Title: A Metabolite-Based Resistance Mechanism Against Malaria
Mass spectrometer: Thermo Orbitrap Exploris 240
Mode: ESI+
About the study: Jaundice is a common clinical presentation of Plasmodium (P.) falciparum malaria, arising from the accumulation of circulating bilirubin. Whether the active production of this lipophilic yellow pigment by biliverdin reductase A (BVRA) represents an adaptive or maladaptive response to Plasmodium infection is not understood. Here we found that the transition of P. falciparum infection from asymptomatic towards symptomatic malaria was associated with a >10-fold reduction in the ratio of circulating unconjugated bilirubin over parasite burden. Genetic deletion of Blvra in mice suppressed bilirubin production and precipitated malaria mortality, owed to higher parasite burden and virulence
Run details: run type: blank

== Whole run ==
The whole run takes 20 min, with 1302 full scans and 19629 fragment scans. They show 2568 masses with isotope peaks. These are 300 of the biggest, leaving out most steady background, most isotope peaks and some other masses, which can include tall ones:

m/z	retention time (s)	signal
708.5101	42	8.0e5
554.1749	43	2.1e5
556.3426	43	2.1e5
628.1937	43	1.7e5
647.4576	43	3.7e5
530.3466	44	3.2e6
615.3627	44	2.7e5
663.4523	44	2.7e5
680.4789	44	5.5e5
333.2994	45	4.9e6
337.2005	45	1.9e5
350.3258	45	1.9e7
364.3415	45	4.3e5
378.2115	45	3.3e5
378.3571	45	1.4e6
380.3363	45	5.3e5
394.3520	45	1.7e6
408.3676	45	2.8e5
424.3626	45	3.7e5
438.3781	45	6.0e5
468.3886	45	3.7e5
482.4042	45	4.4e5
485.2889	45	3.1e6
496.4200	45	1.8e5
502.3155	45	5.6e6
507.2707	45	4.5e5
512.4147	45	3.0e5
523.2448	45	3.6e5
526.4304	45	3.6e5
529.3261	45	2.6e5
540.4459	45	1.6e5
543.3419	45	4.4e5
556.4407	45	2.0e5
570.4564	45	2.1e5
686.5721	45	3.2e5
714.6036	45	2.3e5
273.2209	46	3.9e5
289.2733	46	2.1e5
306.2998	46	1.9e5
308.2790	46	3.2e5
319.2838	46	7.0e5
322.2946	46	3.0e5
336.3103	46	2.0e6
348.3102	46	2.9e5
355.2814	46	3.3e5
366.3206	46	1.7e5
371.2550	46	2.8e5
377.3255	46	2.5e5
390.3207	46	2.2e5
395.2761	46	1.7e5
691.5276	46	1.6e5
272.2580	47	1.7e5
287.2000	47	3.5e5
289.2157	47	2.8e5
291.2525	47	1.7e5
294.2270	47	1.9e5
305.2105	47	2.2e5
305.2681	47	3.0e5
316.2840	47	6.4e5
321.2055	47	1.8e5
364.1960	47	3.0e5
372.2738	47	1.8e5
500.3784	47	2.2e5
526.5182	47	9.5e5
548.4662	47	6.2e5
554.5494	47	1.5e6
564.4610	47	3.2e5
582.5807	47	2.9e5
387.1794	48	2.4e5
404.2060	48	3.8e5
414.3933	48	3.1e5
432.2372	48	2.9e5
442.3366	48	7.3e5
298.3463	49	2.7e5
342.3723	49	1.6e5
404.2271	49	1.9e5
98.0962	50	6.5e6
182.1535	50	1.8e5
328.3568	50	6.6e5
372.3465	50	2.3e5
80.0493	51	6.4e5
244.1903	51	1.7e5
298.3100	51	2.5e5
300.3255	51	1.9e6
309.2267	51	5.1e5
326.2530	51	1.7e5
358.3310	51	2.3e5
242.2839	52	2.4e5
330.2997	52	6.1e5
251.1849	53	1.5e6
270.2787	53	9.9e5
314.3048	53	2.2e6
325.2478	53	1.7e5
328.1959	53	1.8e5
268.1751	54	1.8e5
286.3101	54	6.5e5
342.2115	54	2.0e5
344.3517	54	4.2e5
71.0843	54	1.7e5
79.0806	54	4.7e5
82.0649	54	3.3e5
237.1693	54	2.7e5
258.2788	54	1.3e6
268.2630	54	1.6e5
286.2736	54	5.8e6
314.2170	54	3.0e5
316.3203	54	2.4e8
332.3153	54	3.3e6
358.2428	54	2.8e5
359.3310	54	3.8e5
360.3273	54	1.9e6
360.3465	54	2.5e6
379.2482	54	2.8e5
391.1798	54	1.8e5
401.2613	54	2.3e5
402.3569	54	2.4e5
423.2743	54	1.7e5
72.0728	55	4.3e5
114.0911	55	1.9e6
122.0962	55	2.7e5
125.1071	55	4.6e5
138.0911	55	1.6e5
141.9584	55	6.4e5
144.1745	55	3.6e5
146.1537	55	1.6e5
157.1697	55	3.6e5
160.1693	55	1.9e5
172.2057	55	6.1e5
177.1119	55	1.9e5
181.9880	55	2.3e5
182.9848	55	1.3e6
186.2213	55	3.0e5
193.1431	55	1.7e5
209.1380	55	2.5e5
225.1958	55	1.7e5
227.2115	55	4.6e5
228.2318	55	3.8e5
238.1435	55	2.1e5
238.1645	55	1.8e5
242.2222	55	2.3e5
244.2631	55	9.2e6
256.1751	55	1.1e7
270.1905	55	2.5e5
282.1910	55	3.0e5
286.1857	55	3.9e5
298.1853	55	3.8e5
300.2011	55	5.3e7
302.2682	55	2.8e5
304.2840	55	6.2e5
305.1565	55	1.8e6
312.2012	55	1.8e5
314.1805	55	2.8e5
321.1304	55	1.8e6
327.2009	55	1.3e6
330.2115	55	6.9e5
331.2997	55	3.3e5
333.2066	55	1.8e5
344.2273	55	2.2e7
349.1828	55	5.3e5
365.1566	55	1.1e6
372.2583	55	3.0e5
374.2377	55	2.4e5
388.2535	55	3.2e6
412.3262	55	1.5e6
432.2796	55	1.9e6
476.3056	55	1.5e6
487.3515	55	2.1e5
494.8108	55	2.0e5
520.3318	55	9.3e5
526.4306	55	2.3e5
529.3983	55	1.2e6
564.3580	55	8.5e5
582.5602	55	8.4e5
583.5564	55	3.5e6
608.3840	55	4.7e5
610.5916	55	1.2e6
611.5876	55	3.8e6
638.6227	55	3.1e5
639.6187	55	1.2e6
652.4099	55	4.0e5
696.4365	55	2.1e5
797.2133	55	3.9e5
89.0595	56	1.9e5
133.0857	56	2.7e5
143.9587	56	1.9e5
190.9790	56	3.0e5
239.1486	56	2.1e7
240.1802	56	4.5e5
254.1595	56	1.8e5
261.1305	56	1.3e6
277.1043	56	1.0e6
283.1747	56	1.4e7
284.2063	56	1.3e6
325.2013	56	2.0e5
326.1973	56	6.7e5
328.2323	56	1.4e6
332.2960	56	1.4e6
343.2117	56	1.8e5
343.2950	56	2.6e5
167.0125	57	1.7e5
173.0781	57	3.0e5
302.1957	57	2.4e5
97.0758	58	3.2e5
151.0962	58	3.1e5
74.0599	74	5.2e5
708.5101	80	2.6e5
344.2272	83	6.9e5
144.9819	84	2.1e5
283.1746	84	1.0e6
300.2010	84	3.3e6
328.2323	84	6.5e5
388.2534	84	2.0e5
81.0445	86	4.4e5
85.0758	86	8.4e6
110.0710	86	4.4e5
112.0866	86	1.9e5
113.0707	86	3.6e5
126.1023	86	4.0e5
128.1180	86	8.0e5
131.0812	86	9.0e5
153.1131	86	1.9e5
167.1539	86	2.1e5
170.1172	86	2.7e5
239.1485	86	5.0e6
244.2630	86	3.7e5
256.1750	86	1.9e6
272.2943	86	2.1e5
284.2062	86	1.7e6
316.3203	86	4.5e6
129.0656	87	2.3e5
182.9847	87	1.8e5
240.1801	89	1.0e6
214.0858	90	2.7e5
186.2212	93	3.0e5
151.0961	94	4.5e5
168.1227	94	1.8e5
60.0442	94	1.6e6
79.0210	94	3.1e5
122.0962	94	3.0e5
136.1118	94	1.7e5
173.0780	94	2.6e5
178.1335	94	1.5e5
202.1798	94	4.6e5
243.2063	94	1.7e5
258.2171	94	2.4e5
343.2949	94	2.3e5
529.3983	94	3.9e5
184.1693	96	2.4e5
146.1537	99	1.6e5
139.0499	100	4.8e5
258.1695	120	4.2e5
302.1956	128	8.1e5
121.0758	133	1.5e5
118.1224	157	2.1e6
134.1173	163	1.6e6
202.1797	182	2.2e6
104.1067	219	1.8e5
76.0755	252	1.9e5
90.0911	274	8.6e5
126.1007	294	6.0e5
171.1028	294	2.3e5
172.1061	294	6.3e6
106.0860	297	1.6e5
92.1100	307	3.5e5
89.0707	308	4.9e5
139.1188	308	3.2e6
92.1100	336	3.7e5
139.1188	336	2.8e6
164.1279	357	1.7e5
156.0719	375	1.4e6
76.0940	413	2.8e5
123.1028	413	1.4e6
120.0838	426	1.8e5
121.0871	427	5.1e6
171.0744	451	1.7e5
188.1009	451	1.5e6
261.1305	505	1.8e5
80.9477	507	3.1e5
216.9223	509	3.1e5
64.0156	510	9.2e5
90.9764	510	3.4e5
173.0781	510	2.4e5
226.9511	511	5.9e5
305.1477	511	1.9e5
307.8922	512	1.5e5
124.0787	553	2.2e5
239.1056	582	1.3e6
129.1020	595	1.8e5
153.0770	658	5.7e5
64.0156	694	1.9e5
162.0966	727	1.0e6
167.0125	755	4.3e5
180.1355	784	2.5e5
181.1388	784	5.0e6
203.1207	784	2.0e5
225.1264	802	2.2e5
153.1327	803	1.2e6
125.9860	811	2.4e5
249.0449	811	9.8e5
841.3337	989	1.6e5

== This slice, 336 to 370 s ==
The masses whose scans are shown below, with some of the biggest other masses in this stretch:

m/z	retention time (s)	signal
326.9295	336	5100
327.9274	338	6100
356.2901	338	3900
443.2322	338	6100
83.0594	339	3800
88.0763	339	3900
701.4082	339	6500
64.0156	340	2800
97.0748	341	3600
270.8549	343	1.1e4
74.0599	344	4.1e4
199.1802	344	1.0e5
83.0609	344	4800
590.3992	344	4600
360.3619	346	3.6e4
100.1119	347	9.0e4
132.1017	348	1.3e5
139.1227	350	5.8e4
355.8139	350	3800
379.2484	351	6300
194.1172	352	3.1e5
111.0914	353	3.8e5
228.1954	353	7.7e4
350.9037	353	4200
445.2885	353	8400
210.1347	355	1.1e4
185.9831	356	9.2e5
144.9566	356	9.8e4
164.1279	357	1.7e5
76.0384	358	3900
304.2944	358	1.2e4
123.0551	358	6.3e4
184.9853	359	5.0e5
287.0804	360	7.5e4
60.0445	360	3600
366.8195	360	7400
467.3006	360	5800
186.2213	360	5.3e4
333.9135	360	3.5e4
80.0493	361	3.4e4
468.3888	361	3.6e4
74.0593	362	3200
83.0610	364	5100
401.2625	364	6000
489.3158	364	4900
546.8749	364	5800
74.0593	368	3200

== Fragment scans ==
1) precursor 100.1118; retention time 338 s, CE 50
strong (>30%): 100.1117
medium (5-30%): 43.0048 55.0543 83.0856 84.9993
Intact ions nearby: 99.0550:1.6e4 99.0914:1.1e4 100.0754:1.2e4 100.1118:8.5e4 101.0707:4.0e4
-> Ion formula C6H14N+; adduct and structure open.
Fragment ions: 100.1117 C6H14N+ (precursor); 83.0856 C6H11+ loss of NH3; 55.0543 C4H7+ loss of C2H7N

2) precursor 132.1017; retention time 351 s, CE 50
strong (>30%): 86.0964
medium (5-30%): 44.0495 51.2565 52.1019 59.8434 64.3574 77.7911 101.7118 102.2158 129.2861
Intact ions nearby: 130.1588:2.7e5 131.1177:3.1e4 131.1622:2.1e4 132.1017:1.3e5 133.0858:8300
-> Tentatively Leucine, CC(C)CC(N)C(=O)O or a related isomer (C6H13NO2, [M+H]+). Class: Carboxylic acids and derivatives. A better scan would help confirm this.
Fragment ions: 86.0964 C5H12N+ loss of CH2O2; 44.0495 C2H6N+ loss of C4H8O2

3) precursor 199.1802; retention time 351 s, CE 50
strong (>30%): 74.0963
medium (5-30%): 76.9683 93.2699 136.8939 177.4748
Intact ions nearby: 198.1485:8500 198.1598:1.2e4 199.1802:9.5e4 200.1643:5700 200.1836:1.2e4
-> Ion formula C11H23N2O+; adduct and structure open.
Fragment ions: 74.0963 C4H12N+

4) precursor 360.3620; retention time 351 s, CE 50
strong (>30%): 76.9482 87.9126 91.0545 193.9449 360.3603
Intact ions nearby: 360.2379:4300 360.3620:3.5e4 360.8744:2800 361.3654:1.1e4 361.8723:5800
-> Ion formula C25H46N+; adduct and structure open. A better scan would help confirm this.

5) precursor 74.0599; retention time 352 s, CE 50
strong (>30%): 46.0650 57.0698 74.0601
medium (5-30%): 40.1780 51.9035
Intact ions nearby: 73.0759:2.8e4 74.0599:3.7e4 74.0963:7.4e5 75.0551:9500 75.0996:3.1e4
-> Ion formula C3H8NO+; adduct and structure open. The spectrum may be mixed.
Fragment ions: 74.0601 C3H8NO+ (precursor); 46.0650 C2H8N+ loss of CO
Candidates for C3H7NO [M+H]+, with the chance of each: Dimethylformamide, CN(C)C=O, p=0.07; N-Methylacetamide, CNC(C)=O, p=0.04; 2-methyloxiran-2-amine, CC1(N)CO1, p=0.03; Propanamide, CCC(N)=O, p=0.03; other, p=0.83

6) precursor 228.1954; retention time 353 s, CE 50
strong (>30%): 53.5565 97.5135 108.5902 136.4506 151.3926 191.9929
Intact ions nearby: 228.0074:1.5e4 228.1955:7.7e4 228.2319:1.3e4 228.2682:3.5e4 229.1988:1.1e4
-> Ion formula C13H26NO2+; adduct and structure open. A better scan would help confirm this. Some main peaks are unassigned, so the spectrum may be mixed. The spectrum may be mixed.

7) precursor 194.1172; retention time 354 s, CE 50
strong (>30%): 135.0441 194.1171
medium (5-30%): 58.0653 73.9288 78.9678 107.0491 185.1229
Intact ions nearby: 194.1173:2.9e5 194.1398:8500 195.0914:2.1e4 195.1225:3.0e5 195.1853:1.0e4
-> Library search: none. No confident formula. Precursor loses C3H9N to 135.0441.

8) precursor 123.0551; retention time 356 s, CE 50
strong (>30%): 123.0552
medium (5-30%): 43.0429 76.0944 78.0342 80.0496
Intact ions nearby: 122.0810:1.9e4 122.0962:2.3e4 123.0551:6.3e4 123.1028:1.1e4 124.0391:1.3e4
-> C6H7N2O+; most likely C6H6N2O as [M+H]+. No structure assigned. Class: Pyridines and derivatives.
Fragment ions: 123.0552 C6H7N2O+ (precursor); 80.0496 C5H6N+ loss of HNCO; 78.0342 C5H4N+ loss of CH3NO
Candidates for C6H6N2O [M+H]+, with the chance of each: Nicotinamide, NC(=O)c1cccnc1, p=0.32; Isonicotinamide, NC(=O)c1ccncc1, p=0.07; 3-pyridin-3-yloxaziridine, c1cncc(C2NO2)c1, p=0.04; other, p=0.57

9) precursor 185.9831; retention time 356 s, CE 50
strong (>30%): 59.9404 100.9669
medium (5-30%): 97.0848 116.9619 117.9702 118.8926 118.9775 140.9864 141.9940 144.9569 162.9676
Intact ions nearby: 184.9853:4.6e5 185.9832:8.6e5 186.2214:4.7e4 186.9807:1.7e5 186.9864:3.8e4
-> Likely inorganic or metal-containing ion.

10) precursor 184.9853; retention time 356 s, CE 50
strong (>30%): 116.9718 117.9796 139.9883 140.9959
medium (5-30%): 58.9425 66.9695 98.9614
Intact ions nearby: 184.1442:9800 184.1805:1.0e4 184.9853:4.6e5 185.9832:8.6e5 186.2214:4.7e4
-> Likely inorganic or metal-containing ion.

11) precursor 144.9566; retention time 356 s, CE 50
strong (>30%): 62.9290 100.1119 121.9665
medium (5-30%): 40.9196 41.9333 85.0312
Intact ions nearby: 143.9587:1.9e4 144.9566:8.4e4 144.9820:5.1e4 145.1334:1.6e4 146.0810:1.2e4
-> Likely inorganic or metal-containing ion. A better scan would help confirm this. The spectrum may be mixed.

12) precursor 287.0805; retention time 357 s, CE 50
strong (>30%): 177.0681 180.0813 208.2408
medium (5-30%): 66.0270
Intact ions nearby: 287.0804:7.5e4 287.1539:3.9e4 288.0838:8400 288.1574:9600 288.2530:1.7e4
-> Ion formula probably C9H21O6P2+. A better scan would help confirm this.

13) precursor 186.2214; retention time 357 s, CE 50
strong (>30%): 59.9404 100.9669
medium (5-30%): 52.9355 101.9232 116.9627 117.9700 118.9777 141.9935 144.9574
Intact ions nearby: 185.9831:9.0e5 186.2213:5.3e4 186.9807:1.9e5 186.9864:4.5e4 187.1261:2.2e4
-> Ion formula probably C12H28N+. A better scan would help confirm this. Some main peaks are unassigned, so the spectrum may be mixed. The spectrum may be mixed.

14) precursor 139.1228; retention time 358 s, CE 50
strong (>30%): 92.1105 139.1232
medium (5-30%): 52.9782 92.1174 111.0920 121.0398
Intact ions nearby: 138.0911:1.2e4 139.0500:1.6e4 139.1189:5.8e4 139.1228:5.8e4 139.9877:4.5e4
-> Ion formula C8H15N2+; adduct and structure open. A better scan would help confirm this. The spectrum may be mixed.

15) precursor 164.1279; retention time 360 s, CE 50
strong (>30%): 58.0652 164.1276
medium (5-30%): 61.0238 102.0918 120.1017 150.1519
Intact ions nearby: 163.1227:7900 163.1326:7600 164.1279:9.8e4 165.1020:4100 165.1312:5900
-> C7H18NO3+; most likely C7H17NO3 as [M+H]+. No structure assigned.
Fragment ions: 164.1276 C7H18NO3+ (precursor); 120.1017 C5H14NO2+ loss of C2H4O; 102.0918 C5H12NO+ loss of C2H6O2; 58.0652 C3H8N+

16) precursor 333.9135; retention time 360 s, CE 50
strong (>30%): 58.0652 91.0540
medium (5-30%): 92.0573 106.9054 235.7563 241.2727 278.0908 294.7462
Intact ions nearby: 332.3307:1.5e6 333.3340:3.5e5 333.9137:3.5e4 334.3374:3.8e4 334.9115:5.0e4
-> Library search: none. No confident formula. The spectrum may be mixed.

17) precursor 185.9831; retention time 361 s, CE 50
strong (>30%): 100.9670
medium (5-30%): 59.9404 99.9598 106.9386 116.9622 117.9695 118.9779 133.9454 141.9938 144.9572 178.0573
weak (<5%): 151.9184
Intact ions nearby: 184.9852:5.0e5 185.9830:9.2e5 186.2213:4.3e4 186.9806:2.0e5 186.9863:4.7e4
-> Likely inorganic or metal-containing ion.

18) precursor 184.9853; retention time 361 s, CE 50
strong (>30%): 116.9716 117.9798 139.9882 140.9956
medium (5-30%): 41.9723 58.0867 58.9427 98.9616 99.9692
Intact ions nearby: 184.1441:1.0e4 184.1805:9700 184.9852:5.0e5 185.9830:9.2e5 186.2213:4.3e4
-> Likely inorganic or metal-containing ion.

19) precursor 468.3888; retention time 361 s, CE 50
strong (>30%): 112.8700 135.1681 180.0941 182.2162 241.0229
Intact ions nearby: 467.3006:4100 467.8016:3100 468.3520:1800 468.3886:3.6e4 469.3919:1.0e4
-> Ion formula probably C24H54NO7+. A better scan would help confirm this. Some main peaks are unassigned, so the spectrum may be mixed.

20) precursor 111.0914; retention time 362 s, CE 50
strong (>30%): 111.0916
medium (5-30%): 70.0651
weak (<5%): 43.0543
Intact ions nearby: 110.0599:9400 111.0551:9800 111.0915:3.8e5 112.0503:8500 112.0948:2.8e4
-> Ion formula C6H11N2+; adduct and structure open. A better scan would help confirm this.
Fragment ions: 111.0916 C6H11N2+ (precursor); 70.0651 C4H8N+ loss of C2H3N; 43.0543 C3H7+ loss of C3H4N2

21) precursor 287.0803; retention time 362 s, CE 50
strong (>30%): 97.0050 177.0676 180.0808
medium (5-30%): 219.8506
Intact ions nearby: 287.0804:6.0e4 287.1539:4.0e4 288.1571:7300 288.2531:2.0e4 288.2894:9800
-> Ion formula probably C9H21O6P2+. A better scan would help confirm this. Some main peaks are unassigned, so the spectrum may be mixed.

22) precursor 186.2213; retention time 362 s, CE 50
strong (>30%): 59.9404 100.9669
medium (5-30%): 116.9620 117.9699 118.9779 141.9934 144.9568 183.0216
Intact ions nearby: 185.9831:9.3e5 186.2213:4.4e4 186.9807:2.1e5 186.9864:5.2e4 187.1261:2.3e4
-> Ion formula probably C12H28N+. A better scan would help confirm this. Some main peaks are unassigned, so the spectrum may be mixed. The spectrum may be mixed.

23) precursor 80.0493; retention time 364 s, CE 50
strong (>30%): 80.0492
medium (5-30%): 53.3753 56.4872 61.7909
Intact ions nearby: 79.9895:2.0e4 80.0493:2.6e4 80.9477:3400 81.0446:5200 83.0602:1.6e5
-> Ion formula C5H6N+; adduct and structure open. Another ion of the same compound would help confirm this.

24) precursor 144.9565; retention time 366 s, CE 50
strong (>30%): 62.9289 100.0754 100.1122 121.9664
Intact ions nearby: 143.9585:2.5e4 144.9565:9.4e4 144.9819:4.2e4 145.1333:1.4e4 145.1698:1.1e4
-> Likely inorganic or metal-containing ion. A better scan would help confirm this.

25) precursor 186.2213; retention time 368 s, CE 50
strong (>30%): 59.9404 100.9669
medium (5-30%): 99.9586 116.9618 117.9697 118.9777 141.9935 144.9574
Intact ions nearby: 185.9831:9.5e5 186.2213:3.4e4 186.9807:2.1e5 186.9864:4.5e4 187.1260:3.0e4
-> Ion formula probably C12H28N+. A better scan would help confirm this. Some main peaks are unassigned, so the spectrum may be mixed. The spectrum may be mixed.

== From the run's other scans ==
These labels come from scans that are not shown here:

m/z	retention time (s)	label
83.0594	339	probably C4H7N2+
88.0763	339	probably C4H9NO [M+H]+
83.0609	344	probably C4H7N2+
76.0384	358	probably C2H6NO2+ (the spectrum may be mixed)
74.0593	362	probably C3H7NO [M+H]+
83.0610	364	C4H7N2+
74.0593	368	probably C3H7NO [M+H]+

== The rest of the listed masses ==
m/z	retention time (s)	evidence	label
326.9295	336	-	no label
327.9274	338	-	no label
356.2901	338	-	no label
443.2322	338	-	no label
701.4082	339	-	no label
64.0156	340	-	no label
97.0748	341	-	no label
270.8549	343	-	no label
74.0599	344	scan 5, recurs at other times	C3H8NO+ (the spectrum may be mixed) (perhaps background, or a peak's tail)
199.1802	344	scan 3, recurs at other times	C11H23N2O+ (perhaps background, or a peak's tail)
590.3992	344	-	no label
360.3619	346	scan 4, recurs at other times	probably C25H46N+ (perhaps background, or a peak's tail)
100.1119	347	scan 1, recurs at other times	C6H14N+ (perhaps background, or a peak's tail)
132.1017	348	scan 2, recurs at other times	tentatively Leucine or an isomer, C6H13NO2 [M+H]+ (perhaps background, or a peak's tail)
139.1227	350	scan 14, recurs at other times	probably C8H15N2+ (the spectrum may be mixed) (perhaps background, or a peak's tail)
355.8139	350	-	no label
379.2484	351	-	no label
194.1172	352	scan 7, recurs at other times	no label (perhaps background, or a peak's tail)
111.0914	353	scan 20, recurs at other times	probably C6H11N2+ (perhaps background, or a peak's tail)
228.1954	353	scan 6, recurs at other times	probably C13H26NO2+ (the spectrum may be mixed) (perhaps background, or a peak's tail)
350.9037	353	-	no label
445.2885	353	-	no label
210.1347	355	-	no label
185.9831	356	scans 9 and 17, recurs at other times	probably an inorganic or metal-containing ion (perhaps background, or a peak's tail)
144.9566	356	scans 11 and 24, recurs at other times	probably an inorganic or metal-containing ion (perhaps background, or a peak's tail)
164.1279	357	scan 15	probably C7H17NO3 [M+H]+
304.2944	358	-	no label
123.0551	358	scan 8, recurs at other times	probably C6H6N2O [M+H]+ (perhaps background, or a peak's tail)
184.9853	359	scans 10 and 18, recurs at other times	probably an inorganic or metal-containing ion (perhaps background, or a peak's tail)
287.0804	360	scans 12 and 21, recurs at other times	tentatively C9H21O6P2+ (perhaps background, or a peak's tail)
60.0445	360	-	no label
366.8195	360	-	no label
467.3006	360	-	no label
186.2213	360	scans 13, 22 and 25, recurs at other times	tentatively C12H28N+ (the spectrum may be mixed) (perhaps background, or a peak's tail)
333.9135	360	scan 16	no label
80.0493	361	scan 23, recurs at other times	probably C5H6N+ (perhaps background, or a peak's tail)
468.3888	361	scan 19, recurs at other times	tentatively C24H54NO7+ (the spectrum may be mixed) (perhaps background, or a peak's tail)
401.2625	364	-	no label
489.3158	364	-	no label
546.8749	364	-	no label